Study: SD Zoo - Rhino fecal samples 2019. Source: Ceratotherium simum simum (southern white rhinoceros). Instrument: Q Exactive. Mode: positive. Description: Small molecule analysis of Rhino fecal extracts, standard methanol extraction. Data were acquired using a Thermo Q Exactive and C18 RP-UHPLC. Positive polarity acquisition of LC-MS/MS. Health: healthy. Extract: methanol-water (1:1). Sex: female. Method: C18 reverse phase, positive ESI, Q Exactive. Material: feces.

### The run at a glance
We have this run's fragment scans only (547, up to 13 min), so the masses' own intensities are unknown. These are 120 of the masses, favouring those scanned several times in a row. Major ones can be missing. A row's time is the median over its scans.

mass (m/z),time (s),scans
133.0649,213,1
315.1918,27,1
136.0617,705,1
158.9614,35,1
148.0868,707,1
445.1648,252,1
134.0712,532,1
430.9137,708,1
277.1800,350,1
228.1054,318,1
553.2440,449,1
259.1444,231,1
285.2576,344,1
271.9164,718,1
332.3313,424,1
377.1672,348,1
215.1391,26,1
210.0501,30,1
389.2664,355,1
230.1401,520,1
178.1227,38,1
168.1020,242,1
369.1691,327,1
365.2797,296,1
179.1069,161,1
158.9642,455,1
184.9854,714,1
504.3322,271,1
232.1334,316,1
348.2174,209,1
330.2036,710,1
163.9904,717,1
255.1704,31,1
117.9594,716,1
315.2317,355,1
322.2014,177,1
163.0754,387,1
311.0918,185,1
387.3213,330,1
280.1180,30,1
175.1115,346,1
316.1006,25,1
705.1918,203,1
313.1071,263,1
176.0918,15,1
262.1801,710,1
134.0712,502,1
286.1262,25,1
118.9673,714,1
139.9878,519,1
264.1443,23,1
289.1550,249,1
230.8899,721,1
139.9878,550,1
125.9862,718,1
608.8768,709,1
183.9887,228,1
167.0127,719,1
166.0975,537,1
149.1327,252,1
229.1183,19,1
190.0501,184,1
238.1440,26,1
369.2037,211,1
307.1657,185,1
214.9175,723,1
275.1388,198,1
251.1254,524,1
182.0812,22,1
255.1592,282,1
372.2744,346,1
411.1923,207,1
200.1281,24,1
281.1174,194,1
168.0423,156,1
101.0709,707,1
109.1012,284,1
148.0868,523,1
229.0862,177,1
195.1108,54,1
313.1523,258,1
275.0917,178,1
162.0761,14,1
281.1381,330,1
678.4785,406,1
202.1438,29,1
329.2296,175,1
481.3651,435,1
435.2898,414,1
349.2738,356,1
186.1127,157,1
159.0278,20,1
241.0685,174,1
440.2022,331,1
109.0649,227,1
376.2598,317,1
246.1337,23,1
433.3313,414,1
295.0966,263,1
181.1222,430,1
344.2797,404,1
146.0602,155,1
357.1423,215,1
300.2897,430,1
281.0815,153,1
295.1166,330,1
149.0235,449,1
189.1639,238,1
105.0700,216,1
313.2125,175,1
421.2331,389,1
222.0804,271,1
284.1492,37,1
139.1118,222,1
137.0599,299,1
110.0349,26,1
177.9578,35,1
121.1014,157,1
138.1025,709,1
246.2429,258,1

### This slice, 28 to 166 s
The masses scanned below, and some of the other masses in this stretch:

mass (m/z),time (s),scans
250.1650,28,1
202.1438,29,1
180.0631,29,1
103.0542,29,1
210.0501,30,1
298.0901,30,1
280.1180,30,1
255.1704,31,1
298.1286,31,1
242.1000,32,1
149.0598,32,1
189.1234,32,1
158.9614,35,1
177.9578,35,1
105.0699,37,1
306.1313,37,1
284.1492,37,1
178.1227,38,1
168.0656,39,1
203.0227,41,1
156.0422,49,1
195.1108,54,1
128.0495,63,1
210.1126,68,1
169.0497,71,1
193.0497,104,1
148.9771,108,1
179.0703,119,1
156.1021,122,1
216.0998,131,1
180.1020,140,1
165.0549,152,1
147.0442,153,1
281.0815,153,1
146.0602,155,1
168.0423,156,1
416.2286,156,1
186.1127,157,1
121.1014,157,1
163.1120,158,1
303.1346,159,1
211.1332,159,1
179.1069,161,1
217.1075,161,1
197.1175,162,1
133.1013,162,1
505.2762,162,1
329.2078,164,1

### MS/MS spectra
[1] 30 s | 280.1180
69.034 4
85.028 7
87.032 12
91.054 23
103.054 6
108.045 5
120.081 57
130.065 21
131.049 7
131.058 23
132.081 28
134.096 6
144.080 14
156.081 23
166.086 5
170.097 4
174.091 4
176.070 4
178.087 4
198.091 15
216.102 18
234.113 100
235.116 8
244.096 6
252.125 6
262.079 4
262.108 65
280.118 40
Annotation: The ion is C14H18NO5+. (p = 0.99) Likely class: Carboxylic acids and derivatives.

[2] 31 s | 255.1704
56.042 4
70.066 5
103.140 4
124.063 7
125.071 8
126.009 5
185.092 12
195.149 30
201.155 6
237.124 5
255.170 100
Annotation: Neutral losses: C2H4O2 to 195.149. Peaks explained: 195.149 C11H19N2O+, 185.092 C8H13N2O3+, 125.071 C6H9N2O+. Best ion formula, uncertain: C13H23N2O3+. (p = 0.66)

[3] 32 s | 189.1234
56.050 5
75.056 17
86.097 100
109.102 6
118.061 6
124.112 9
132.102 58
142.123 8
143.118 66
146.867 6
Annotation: Assigned ions: 143.118 C7H15N2O+, 132.102 C6H14NO2+, 86.097 C5H12N+, 75.056 C2H7N2O+. Likely formula C8H16N2O3 ([M+H]+, ion C8H17N2O3+). (p = 0.96).
Possible structures for C8H16N2O3 [M+H]+ (probability): Gly-Ile, CCC(C)C(NC(=O)CN)C(=O)O, p=0.15 | Gly-Leu, CC(C)CC(NC(=O)CN)C(=O)O, p=0.12 | other, p=0.73

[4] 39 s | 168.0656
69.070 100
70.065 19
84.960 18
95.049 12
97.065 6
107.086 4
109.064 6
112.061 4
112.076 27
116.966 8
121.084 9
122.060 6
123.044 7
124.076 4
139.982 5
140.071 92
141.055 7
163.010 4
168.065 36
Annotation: The ion is C8H10NO3+. (p = 0.99)

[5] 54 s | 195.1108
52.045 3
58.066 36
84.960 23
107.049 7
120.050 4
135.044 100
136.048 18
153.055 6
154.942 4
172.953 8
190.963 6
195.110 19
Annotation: Best ion formula, uncertain: C8H16N2NaO2+. This ion alone may not settle the call.

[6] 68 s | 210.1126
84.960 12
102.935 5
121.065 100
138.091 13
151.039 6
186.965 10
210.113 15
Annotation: Fragments: 151.039 C8H7O3+, 138.091 C8H12NO+, 121.065 C8H9O+. Likely formula C11H15NO3 ([M+H]+, ion C11H16NO3+). (p = 0.90)

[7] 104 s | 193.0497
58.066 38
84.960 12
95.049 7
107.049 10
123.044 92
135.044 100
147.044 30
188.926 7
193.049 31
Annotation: Neutral losses: CH2O2 to 147.044, C3H2O3 to 107.049. Likely formula C10H8O4 ([M+H]+, ion C10H9O4+). (p = 0.89)

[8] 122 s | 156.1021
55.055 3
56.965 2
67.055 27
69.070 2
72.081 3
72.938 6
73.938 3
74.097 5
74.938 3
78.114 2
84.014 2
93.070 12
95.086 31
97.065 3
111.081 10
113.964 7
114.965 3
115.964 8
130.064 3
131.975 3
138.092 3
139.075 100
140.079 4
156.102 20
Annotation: Fragments: 139.075 C8H11O2+, 95.086 C7H11+, 67.055 C5H7+. The ion is C8H14NO2+. (p = 0.99)

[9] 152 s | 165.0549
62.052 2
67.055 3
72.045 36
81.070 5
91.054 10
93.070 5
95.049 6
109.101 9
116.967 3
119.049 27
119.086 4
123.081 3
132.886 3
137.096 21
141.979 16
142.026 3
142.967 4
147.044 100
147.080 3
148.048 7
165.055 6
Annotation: Assigned product ions: 147.044 C9H7O2+, 119.049 C8H7O+. The ion is C9H9O3+. (p = 1.00) Likely class: Cinnamic acids and derivatives.

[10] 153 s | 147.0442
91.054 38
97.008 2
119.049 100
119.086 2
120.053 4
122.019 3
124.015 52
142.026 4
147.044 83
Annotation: Peaks explained: 119.049 C8H7O+, 91.054 C7H7+. The ion is C9H7O2+. (p = 1.00)

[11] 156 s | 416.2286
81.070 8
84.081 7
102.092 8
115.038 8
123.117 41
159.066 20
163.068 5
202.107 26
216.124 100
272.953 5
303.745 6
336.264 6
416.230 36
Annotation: Fragments: 216.124 C10H18NO4+, 202.107 C9H16NO4+, 159.066 C7H11O4+, 123.117 C9H15+, 115.038 C5H7O3+, 81.070 C6H9+. Likely formula C20H33NO8 ([M+H]+, ion C20H34NO8+). (p = 0.92)

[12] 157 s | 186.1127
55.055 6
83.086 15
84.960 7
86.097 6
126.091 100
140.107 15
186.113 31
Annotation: Likely formula C9H15NO3 ([M+H]+, ion C9H16NO3+). (p = 0.92)

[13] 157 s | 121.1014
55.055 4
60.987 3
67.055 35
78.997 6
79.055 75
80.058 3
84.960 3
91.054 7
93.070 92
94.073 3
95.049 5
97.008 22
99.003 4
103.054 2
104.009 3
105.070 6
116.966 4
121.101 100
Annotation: Fragments: 93.070 C7H9+, 91.054 C7H7+, 79.055 C6H7+, 67.055 C5H7+. The ion is C9H13+. (p = 1.00)

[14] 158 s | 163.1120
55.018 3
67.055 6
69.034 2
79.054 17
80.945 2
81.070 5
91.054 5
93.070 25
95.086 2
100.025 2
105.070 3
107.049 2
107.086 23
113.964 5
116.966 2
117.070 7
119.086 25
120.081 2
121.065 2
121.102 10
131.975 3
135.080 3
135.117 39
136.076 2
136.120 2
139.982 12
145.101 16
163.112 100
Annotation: Assigned product ions: 135.117 C10H15+, 93.070 C7H9+. The ion is C11H15O+. (p = 1.00)

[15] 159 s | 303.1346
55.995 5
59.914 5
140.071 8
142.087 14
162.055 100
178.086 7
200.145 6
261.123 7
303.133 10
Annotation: Fragment formulas: 261.123 C14H17N2O3+, 178.086 C10H12NO2+, 162.055 C9H8NO2+, 142.087 C7H12NO2+, 140.071 C7H10NO2+. The ion is C16H19N2O4+. (p = 0.99)

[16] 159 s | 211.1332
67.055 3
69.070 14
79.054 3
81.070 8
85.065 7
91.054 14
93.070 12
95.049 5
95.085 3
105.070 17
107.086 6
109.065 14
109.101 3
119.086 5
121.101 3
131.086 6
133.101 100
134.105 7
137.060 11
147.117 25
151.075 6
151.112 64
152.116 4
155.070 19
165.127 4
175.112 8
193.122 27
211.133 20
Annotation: [M+H]+ of Jasmonic acid (C12H18O3); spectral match. CCC=CCC1C(=O)CCC1CC(=O)O. Compound class: Lipids and lipid-like molecules / Fatty Acyls.

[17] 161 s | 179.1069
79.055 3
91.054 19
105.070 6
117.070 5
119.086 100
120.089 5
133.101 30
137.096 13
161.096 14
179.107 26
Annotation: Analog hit: 3-hydroxy-4,6-nonadienoic acid | CCC=CC=CC(O)CC(=O)O | [M+H-H2O]+ | delta +26.0157 | +C2H2. That gives C11H15O2+. Suggests C2H2 more (two carbons and a double bond). The link is tentative.

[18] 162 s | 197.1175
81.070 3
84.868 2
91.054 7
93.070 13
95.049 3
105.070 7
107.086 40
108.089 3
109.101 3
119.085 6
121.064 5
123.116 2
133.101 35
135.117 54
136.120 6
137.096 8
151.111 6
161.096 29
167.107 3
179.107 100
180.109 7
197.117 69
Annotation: Putatively Loliolide (C11H16O3, [M+H]+): CC1(C)CC(O)CC2(C)OC(=O)C=C12. Class: Organoheterocyclic compounds / Benzofurans.

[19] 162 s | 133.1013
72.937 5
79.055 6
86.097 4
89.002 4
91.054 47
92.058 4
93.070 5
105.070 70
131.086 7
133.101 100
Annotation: Assigned ions: 105.070 C8H9+, 93.070 C7H9+, 91.054 C7H7+, 79.055 C6H7+. The ion is C10H13+. May be an in-source fragment. (p = 1.00)

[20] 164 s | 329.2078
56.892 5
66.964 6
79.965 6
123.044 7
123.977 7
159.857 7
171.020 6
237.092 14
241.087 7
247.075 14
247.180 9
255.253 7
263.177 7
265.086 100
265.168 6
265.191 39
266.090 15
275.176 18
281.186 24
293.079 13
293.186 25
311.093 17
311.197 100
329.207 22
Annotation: Neutral losses: H2O to 311.197, 2 H2O to 293.186, 3 H2O to 275.176, CH2O2 + H2O to 265.191. Assigned ions: 311.197 C16H27N2O4+, 293.186 C16H25N2O3+, 281.186 C15H25N2O3+, 265.191 C15H25N2O2+. Best ion formula, uncertain: C16H29N2O5+. (p = 0.53)

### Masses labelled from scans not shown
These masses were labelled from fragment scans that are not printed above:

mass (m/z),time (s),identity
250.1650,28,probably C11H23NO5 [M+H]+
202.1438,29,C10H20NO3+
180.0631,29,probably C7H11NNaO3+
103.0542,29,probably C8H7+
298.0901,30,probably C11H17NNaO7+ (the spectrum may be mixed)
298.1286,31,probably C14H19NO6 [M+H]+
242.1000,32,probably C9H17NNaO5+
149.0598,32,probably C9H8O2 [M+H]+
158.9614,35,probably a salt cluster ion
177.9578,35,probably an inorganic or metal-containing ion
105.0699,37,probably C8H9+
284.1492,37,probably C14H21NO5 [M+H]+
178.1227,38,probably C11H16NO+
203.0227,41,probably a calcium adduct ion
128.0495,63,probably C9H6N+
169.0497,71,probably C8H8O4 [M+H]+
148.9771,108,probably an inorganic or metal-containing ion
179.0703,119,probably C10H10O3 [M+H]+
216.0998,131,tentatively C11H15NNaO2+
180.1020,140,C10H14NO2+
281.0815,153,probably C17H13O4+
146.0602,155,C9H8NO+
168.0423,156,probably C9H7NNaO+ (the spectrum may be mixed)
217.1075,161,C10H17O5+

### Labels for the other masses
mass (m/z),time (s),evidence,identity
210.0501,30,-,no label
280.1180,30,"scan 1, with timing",probably [M+H-H2O]+ of the molecule that gives 298.1286 (C14H19NO6)
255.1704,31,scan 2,tentatively C13H23N2O3+
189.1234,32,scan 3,probably C8H16N2O3 [M+H]+
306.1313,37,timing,probably [M+Na]+ of the molecule that gives 284.1492 (C14H21NO5)
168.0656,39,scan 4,C8H10NO3+
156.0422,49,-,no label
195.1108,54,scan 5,tentatively C8H16N2NaO2+
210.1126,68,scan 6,probably C11H15NO3 [M+H]+
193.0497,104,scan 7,probably C10H8O4 [M+H]+
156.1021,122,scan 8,C8H14NO2+
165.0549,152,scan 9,C9H9O3+
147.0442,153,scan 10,C9H7O2+
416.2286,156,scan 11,probably C20H33NO8 [M+H]+
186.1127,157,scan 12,probably C9H15NO3 [M+H]+
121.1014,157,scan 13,C9H13+
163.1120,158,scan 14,C11H15O+
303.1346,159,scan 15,C16H19N2O4+
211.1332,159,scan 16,"putatively Jasmonic acid, C12H18O3 [M+H]+"
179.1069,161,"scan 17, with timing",probably [M+H-H2O]+ of the molecule that gives 197.1175 (putatively Loliolide)
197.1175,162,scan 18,"putatively Loliolide, C11H16O3 [M+H]+"
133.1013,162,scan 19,C10H13+
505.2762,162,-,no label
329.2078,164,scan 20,tentatively C16H29N2O5+

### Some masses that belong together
- At 31 s, 2 masses probably come from one molecule, C14H19NO6: 298.1286 [M+H]+ and 280.1180 [M+H-H2O]+.
- At 37 s, 2 masses probably come from one molecule, C14H21NO5: 284.1492 [M+H]+ and 306.1313 [M+Na]+.
- At 162 s, 2 masses probably come from one molecule, putatively Loliolide (C11H16O3): 197.1175 [M+H]+ and 179.1069 [M+H-H2O]+.